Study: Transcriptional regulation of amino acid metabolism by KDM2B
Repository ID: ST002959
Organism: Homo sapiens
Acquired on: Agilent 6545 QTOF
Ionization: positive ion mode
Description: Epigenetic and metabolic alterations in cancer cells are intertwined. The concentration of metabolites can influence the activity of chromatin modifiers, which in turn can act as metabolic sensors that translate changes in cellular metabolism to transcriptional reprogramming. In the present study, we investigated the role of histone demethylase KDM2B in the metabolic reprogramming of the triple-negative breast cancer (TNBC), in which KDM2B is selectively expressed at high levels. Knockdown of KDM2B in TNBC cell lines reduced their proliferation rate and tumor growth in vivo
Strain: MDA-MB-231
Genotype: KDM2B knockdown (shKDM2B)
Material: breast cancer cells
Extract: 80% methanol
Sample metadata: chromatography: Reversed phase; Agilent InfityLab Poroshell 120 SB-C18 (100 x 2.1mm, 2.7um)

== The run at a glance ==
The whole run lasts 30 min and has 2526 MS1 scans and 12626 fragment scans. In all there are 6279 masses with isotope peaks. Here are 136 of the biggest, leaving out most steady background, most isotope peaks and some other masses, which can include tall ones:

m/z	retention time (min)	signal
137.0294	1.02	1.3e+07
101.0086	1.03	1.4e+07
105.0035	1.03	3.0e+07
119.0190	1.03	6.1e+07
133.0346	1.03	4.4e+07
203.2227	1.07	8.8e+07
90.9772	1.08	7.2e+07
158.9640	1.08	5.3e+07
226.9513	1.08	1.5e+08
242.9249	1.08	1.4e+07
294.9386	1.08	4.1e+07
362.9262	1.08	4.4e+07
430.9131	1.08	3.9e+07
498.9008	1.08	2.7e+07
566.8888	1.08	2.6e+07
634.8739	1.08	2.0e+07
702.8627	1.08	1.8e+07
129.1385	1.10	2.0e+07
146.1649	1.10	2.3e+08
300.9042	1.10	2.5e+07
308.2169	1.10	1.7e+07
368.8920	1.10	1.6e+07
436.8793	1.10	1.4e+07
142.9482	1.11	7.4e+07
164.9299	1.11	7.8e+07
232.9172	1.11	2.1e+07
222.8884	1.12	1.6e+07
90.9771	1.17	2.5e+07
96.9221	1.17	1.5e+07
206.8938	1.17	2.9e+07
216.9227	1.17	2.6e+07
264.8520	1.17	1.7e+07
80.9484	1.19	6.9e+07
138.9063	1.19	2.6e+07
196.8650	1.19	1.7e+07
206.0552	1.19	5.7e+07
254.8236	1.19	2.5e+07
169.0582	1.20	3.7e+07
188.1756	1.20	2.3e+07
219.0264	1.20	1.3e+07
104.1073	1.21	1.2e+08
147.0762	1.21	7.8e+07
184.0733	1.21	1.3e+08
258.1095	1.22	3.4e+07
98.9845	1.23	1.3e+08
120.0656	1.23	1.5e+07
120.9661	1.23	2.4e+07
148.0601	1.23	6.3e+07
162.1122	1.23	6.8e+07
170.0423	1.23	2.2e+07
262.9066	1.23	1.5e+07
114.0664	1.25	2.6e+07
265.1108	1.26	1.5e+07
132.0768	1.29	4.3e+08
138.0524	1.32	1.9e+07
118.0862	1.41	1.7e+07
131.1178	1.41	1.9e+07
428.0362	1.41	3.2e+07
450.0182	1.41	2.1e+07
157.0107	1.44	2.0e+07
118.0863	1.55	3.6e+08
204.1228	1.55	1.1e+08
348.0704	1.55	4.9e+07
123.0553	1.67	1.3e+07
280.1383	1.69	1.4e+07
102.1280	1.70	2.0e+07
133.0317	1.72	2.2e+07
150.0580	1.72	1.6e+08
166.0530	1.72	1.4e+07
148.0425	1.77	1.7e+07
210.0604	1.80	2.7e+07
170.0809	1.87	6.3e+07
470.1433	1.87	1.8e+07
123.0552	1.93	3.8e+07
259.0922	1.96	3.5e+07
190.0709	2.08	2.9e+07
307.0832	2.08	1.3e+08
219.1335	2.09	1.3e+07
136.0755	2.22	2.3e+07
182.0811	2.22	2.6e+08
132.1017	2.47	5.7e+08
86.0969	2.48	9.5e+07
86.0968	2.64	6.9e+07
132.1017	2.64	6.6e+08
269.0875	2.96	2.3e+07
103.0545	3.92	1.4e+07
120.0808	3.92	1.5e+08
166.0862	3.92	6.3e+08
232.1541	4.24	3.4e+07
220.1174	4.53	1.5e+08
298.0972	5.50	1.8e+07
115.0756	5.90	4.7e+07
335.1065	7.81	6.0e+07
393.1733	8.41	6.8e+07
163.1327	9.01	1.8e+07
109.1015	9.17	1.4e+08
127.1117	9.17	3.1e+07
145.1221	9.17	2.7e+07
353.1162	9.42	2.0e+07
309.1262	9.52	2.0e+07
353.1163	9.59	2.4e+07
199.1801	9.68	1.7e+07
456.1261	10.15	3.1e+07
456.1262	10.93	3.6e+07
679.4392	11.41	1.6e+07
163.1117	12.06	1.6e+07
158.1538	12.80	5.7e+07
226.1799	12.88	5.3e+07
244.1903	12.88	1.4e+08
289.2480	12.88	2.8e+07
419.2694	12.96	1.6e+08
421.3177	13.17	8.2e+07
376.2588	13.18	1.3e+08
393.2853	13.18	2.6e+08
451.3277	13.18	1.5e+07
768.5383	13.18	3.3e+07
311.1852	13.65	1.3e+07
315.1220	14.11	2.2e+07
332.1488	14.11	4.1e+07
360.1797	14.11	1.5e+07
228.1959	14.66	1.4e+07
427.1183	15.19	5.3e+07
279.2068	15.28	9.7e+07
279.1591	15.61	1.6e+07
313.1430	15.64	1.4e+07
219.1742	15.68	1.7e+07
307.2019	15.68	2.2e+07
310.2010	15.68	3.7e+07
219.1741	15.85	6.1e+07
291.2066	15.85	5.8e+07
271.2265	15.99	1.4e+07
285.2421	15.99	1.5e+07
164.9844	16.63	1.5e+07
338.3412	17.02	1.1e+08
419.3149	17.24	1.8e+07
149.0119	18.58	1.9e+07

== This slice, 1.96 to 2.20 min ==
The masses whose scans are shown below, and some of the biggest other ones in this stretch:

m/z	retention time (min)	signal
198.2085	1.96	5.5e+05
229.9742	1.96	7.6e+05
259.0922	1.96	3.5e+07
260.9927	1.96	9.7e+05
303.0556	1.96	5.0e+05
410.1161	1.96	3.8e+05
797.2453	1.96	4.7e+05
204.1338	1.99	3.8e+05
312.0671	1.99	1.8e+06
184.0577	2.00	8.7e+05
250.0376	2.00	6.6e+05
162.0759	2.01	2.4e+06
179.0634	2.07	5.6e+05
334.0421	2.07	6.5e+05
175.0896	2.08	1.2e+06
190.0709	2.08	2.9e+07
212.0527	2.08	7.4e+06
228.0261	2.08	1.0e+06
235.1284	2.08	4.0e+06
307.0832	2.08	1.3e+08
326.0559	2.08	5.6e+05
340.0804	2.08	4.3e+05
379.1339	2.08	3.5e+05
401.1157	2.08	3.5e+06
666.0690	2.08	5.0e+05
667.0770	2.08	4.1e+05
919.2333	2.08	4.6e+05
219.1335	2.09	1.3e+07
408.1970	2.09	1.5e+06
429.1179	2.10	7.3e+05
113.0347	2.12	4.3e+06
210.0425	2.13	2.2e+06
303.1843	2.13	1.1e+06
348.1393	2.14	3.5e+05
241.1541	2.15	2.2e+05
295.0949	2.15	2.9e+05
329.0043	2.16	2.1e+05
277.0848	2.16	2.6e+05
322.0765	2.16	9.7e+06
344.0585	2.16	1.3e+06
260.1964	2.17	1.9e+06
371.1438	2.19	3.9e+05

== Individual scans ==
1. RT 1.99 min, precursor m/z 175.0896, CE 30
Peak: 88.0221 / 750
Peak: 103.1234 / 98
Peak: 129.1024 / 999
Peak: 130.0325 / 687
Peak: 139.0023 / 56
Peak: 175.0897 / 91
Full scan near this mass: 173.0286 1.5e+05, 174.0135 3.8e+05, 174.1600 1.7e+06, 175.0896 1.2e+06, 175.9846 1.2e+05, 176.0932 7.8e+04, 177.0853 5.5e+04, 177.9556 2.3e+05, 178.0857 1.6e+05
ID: The ion is C7H15N2OS+. Estimated probability 0.92.
Peaks: 88.0221 = C3H6NS+ (C4H9NO lost) | 103.1234 = C5H15N2+ (C2OS lost) | 129.1024 = C6H13N2O+ (CH2S lost) | 130.0325 = C5H8NOS+ (C2H7N lost) | 175.0897 = C7H15N2OS+ (precursor)
Possible structures for C7H14N2OS [M+H]+ (probability): 0.06 N,N-dimethylmorpholine-4-carbothioamide, CN(C)C(=S)N1CCOCC1 | 0.04 S-(2-aminoethyl) pyrrolidine-2-carbothioate, NCCSC(=O)C1CCCN1 | 0.90 something else

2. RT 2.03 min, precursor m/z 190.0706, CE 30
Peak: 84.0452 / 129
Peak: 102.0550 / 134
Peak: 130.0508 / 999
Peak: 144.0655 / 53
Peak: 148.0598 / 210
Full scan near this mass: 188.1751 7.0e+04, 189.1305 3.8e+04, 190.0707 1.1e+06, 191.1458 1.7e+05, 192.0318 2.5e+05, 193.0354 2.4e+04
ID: Putatively N-acetyl-dl-glutamic acid (C7H11NO5, [M+H]+): CC(=O)NC(CCC(=O)O)C(=O)O.
Peaks: 84.0452 = C4H6NO+ | 102.0550 = C4H8NO2+ (C3H4O3 lost) | 130.0508 = C5H8NO3+ (*CC(NC(C)=O)C(=O)O) | 144.0655 = C6H10NO3+ (CH2O2 lost)

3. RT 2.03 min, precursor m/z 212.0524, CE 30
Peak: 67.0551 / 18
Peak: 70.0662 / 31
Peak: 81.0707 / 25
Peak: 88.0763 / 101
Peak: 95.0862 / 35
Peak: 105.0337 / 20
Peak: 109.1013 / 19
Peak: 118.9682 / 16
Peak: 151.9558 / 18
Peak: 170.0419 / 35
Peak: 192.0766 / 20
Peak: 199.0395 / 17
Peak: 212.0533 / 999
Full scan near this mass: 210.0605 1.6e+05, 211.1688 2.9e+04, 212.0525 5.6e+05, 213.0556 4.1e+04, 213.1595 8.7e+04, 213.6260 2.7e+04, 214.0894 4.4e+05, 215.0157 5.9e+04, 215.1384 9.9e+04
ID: Elutes with scan 2, and the two masses fit one molecule, C7H11NO5, as [M+H]+ there and [M+Na]+ here. [M+Na]+ of C7H11NO5; a weak lead is N-acetyl-dl-glutamic acid, CC(=O)NC(CCC(=O)O)C(=O)O or something close to it. Estimated probability 0.55. Class: Carboxylic acids and derivatives. A better scan would help confirm this.
Peaks: 67.0551 = C5H7+ | 70.0662 = C4H8N+ | 81.0707 = C6H9+ | 88.0763 = C4H10NO+ | 105.0337 = C7H5O+ | 212.0533 = C7H11NNaO5+ (precursor)
Possible structures for C7H11NO5 [M+Na]+ (probability): 0.48 N-acetyl-dl-glutamic acid, CC(=O)NC(CCC(=O)O)C(=O)O | 0.52 something else

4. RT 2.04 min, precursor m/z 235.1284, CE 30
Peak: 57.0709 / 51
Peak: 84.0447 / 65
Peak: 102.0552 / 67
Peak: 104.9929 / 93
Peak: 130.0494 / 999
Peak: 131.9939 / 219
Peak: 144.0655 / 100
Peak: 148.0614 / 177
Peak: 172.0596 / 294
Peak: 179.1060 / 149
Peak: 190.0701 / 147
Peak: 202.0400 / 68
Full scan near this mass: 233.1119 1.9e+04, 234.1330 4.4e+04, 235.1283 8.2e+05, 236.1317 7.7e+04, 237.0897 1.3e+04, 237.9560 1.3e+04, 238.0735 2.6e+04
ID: Tentative composition C9H19N2O5+. This ion alone may not settle the call. Estimated probability 0.60.
Peaks: 57.0709 = C4H9+ | 84.0447 = C4H6NO+ | 102.0552 = C4H8NO2+ | 130.0494 = C5H8NO3+ | 144.0655 = C6H10NO3+ (C3H9NO2 lost) | 148.0614 = C5H10NO4+ (C4H9NO lost)

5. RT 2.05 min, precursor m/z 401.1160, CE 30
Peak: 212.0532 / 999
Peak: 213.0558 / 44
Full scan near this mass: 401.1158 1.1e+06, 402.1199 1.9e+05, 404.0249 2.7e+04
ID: Elutes with scan 2, and the two masses fit one molecule, C7H11NO5, as [M+H]+ there and [2M+Na]+ here. The ion is then C14H22N2NaO10+.
Peaks: 212.0532 = C7H11NNaO5+

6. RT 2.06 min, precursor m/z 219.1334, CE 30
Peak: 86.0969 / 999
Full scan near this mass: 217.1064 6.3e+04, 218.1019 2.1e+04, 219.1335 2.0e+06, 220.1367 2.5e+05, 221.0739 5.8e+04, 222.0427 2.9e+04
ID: Ion C9H19N2O4+, likely [M+H]+ of C9H18N2O4; structure open. Estimated probability 1.00. Class: Carboxylic acids and derivatives.
Peaks: 86.0969 = C5H12N+
Possible structures for C9H18N2O4 [M+H]+ (probability): 0.17 isoleucylserine, CCC(C)C(N)C(=O)NC(CO)C(=O)O | 0.83 something else

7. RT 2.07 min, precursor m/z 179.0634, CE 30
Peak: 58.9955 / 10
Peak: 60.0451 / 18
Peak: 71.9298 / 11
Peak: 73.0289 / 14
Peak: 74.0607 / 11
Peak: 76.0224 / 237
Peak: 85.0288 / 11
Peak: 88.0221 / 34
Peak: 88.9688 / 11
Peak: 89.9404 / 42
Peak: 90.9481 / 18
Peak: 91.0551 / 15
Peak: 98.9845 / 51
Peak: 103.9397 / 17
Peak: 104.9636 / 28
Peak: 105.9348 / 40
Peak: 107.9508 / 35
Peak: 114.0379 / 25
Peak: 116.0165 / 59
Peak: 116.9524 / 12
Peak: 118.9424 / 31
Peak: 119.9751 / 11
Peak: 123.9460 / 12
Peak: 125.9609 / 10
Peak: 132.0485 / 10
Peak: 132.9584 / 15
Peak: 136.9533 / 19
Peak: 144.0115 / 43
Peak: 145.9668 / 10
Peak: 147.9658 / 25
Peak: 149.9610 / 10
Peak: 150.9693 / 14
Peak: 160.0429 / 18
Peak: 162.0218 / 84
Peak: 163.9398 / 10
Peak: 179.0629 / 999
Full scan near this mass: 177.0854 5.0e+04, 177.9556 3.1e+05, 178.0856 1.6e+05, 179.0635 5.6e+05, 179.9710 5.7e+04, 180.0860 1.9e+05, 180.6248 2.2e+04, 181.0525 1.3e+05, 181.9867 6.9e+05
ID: Reads as inorganic or metal-containing ion. A better scan would help confirm this. Estimated probability 0.78.

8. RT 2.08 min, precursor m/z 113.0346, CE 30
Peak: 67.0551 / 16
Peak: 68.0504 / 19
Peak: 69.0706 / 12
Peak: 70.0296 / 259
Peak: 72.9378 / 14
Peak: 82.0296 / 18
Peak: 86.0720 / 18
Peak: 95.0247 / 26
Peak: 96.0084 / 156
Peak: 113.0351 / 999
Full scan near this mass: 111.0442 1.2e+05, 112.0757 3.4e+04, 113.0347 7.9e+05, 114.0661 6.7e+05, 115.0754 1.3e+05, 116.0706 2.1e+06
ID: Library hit: Uracil; C4H4N2O2; [M+H]+; c1cc(=O)[nH]c(=O)[nH]1.
Peaks: 70.0296 = C3H4NO+ (HNCO lost) | 95.0247 = C4H3N2O+ (H2O lost) | 96.0084 = C4H2NO2+ (NH3 lost) | 113.0351 = C4H5N2O2+ (precursor)

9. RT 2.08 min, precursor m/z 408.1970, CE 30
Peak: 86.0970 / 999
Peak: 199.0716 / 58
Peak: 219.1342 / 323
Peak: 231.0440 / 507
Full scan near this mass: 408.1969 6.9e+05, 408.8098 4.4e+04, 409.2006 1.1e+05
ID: Low-mass fragments fit 86.0970 C5H12N+. Tentative formulas, best first: C17H34N3O4S2+, score 0.20.

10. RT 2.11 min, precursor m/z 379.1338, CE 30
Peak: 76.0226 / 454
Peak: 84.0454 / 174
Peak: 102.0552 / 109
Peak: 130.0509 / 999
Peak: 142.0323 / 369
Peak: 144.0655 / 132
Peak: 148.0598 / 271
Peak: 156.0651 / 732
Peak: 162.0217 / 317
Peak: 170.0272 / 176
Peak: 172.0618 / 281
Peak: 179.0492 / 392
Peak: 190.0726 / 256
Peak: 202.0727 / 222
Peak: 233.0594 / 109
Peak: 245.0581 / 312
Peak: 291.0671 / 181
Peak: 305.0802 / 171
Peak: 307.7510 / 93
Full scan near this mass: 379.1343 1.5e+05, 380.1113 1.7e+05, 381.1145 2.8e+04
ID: Appears at about the same time as scan 2, and the two masses fit one molecule, C7H11NO5, as [M+H]+ there and [2M+H]+ here. That would make the ion C14H23N2O10+.
Peaks: 84.0454 = C4H6NO+ | 102.0552 = C4H8NO2+ | 130.0509 = C5H8NO3+ | 144.0655 = C6H10NO3+ | 172.0618 = C7H10NO4+ | 179.0492 = C13H7O+ | 190.0726 = C7H12NO5+ | 202.0727 = C8H12NO5+

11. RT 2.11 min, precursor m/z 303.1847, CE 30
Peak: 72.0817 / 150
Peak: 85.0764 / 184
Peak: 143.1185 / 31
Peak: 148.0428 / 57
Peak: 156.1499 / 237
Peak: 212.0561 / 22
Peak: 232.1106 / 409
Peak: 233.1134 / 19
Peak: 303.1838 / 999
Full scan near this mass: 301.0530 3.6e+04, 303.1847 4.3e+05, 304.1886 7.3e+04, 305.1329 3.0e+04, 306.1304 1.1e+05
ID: Low-mass fragments fit 156.1499 C8H18N3+, 143.1185 C7H15N2O+, 85.0764 C4H9N2+.

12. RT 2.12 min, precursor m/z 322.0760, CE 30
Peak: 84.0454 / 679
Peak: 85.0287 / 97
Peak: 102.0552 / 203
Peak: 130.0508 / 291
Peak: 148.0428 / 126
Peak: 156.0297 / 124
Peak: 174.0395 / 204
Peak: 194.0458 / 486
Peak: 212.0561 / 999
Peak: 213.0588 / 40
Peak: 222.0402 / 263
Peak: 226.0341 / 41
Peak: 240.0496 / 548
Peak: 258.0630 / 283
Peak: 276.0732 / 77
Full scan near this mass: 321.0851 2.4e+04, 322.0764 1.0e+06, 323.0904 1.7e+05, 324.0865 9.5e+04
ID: Ion C11H16NO10+, likely [M+H]+ of C11H15NO10; structure open. Estimated probability 0.99. Class: Carboxylic acids and derivatives.
Peaks: 84.0454 = C4H6NO+ | 85.0287 = C4H5O2+ | 102.0552 = C4H8NO2+ | 130.0508 = C5H8NO3+ | 156.0297 = C6H6NO4+ | 174.0395 = C6H8NO5+ | 194.0458 = C9H8NO4+ | 212.0561 = C9H10NO5+ | 222.0402 = C10H8NO5+ | 276.0732 = C10H14NO8+ (CH2O2 lost)

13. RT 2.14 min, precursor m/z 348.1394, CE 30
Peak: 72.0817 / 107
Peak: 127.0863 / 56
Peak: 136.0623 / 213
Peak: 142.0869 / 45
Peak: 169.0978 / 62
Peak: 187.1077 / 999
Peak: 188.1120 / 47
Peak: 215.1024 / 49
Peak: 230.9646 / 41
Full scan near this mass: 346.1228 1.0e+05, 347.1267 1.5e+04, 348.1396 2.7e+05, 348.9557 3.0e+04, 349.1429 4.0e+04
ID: Ion C13H22N3O8+, likely [M+H]+ of C13H21N3O8; structure open. Estimated probability 0.99. Class: Polypeptides.
Peaks: 72.0817 = C4H10N+ | 127.0863 = C6H11N2O+ | 142.0869 = C7H12NO2+ | 169.0978 = C8H13N2O2+ | 187.1077 = C8H15N2O3+
Possible structures for C13H21N3O8 [M+H]+ (probability): 0.44 Asp-Val-Asp, CC(C)C(NC(=O)C(N)CC(=O)O)C(=O)NC(CC(=O)O)C(=O)O | 0.56 something else

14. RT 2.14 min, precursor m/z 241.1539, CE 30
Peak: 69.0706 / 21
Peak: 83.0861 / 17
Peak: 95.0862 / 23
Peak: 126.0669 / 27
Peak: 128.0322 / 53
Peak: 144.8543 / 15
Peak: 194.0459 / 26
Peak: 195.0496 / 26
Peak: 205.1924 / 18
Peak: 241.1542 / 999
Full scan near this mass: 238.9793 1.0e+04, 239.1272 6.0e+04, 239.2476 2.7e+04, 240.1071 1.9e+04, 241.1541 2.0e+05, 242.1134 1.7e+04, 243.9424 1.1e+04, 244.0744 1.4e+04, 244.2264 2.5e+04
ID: The ion is C12H21N2O3+. A better scan would help confirm this.

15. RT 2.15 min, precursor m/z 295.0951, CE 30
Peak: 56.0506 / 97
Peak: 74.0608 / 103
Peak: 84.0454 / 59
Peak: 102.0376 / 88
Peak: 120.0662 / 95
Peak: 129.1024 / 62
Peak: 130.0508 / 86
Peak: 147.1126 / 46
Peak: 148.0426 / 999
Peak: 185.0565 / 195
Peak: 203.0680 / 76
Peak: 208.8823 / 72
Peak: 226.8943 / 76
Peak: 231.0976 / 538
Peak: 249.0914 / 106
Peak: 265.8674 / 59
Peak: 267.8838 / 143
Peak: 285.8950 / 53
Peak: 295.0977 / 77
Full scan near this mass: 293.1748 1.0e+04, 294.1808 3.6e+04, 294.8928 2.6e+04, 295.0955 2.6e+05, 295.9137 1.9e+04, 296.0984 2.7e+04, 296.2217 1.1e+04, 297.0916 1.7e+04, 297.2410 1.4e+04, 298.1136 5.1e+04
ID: Ion C10H19N2O6S+, likely [M+H]+ of C10H18N2O6S; structure open. Estimated probability 0.89. Class: Carboxylic acids and derivatives.
Peaks: 56.0506 = C3H6N+ | 74.0608 = C3H8NO+ | 84.0454 = C4H6NO+ | 102.0376 = C4H8NS+ | 120.0662 = C4H10NO3+ | 129.1024 = C6H13N2O+ | 130.0508 = C5H8NO3+ | 147.1126 = C6H15N2O2+ | 148.0426 = C5H10NO2S+ | 185.0565 = C7H9N2O4+ | 203.0680 = C7H11N2O5+ (C3H8OS lost) | 231.0976 = C9H15N2O5+ (CH4OS lost) | 249.0914 = C9H17N2O4S+ (CH2O2 lost) | 295.0977 = C10H19N2O6S+ (precursor)

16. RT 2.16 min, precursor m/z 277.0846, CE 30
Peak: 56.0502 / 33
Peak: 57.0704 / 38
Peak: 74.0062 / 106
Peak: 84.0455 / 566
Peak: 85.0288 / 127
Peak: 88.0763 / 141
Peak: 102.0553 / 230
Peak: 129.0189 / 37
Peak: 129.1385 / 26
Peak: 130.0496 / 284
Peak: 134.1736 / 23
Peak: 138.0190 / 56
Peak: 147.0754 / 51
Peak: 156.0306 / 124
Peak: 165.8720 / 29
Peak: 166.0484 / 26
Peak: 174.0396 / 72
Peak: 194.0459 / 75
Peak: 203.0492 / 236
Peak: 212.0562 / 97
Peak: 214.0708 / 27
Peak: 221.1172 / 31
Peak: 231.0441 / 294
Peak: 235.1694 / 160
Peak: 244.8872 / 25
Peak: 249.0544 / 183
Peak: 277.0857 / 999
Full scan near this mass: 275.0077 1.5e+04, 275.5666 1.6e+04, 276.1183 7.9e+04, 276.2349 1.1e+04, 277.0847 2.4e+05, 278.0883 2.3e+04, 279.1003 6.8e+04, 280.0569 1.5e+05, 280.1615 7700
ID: The ion is C10H17N2O5S+. This ion alone may not settle the call. Estimated probability 0.92.
Peaks: 56.0502 = C3H6N+ | 57.0704 = C4H9+ | 74.0062 = C2H4NS+ | 84.0455 = C4H6NO+ | 85.0288 = C4H5O2+ | 88.0763 = C4H10NO+ | 102.0553 = C4H8NO2+ | 129.0189 = C5H5O4+ | 129.1385 = C7H17N2+ | 130.0496 = C5H8NO3+ | 138.0190 = C6H4NO3+ | 156.0306 = C6H6NO4+ | 174.0396 = C6H8NO5+ | 194.0459 = C9H8NO4+ | 203.0492 = C7H11N2O3S+ (C3H6O2 lost) | 212.0562 = C9H10NO5+ | 231.0441 = C8H11N2O4S+ (C2H6O lost) | 249.0544 = C8H13N2O5S+ (C2H4 lost) | 277.0857 = C10H17N2O5S+ (precursor)

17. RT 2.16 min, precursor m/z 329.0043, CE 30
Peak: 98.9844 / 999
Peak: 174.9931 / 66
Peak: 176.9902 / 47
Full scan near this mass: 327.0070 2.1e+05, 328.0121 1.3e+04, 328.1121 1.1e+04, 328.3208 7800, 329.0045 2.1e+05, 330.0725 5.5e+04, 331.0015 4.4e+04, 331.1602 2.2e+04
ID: Tentative formulas, best first: C6H11N4O8P2+, score 0.28.

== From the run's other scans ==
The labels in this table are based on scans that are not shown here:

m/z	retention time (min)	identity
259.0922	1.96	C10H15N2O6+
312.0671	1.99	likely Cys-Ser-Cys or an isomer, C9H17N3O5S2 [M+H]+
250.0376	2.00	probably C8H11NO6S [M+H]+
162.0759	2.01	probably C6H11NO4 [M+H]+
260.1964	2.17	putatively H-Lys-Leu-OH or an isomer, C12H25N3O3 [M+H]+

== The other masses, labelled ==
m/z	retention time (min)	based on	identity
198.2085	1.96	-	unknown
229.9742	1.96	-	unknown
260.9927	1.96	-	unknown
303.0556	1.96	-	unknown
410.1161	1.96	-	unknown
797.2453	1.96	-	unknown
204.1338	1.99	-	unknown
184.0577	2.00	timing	probably [M+Na]+ of the molecule that gives 162.0759 (C6H11NO4)
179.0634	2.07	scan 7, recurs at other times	probably an inorganic or metal-containing ion (perhaps background, or a peak's tail)
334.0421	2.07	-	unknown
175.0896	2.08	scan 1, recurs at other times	C7H15N2OS+ (perhaps background, or a peak's tail)
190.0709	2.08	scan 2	putatively N-acetyl-dl-glutamic acid, C7H11NO5 [M+H]+
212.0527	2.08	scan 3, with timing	probably [M+Na]+ of the molecule that gives 190.0709 (putatively N-acetyl-dl-glutamic acid)
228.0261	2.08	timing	probably [M+K]+ of the molecule that gives 190.0709 (putatively N-acetyl-dl-glutamic acid)
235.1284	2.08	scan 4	tentatively C9H19N2O5+
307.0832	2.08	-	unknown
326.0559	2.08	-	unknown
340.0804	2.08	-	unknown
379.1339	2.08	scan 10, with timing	probably [2M+H]+ of the molecule that gives 190.0709 (putatively N-acetyl-dl-glutamic acid)
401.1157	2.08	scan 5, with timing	probably [2M+Na]+ of the molecule that gives 190.0709 (putatively N-acetyl-dl-glutamic acid)
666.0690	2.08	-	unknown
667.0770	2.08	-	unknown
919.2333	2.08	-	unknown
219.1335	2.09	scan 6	probably C9H18N2O4 [M+H]+
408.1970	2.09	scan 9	unknown
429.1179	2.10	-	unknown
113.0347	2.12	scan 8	putatively Uracil, C4H4N2O2 [M+H]+
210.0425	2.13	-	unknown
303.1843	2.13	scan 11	unknown
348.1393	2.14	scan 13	probably C13H21N3O8 [M+H]+
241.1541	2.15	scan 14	probably C12H21N2O3+
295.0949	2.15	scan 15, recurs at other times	probably C10H18N2O6S [M+H]+ (perhaps background, or a peak's tail)
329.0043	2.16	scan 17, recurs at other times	unknown (perhaps background, or a peak's tail)
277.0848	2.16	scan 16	probably C10H17N2O5S+
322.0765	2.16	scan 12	probably C11H15NO10 [M+H]+
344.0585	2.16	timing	probably [M+Na]+ of the molecule that gives 322.0765 (C11H15NO10)
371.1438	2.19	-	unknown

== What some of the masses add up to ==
- At 2.01 min, 2 masses probably come from one molecule, C6H11NO4: 162.0759 [M+H]+ and 184.0577 [M+Na]+.
- At 2.08 min, 5 masses probably come from one molecule, putatively N-acetyl-dl-glutamic acid (C7H11NO5): 190.0709 [M+H]+, 212.0527 [M+Na]+, 228.0261 [M+K]+, 379.1339 [2M+H]+ and 401.1157 [2M+Na]+.
- At 2.16 min, 2 masses probably come from one molecule, C11H15NO10: 322.0765 [M+H]+ and 344.0585 [M+Na]+.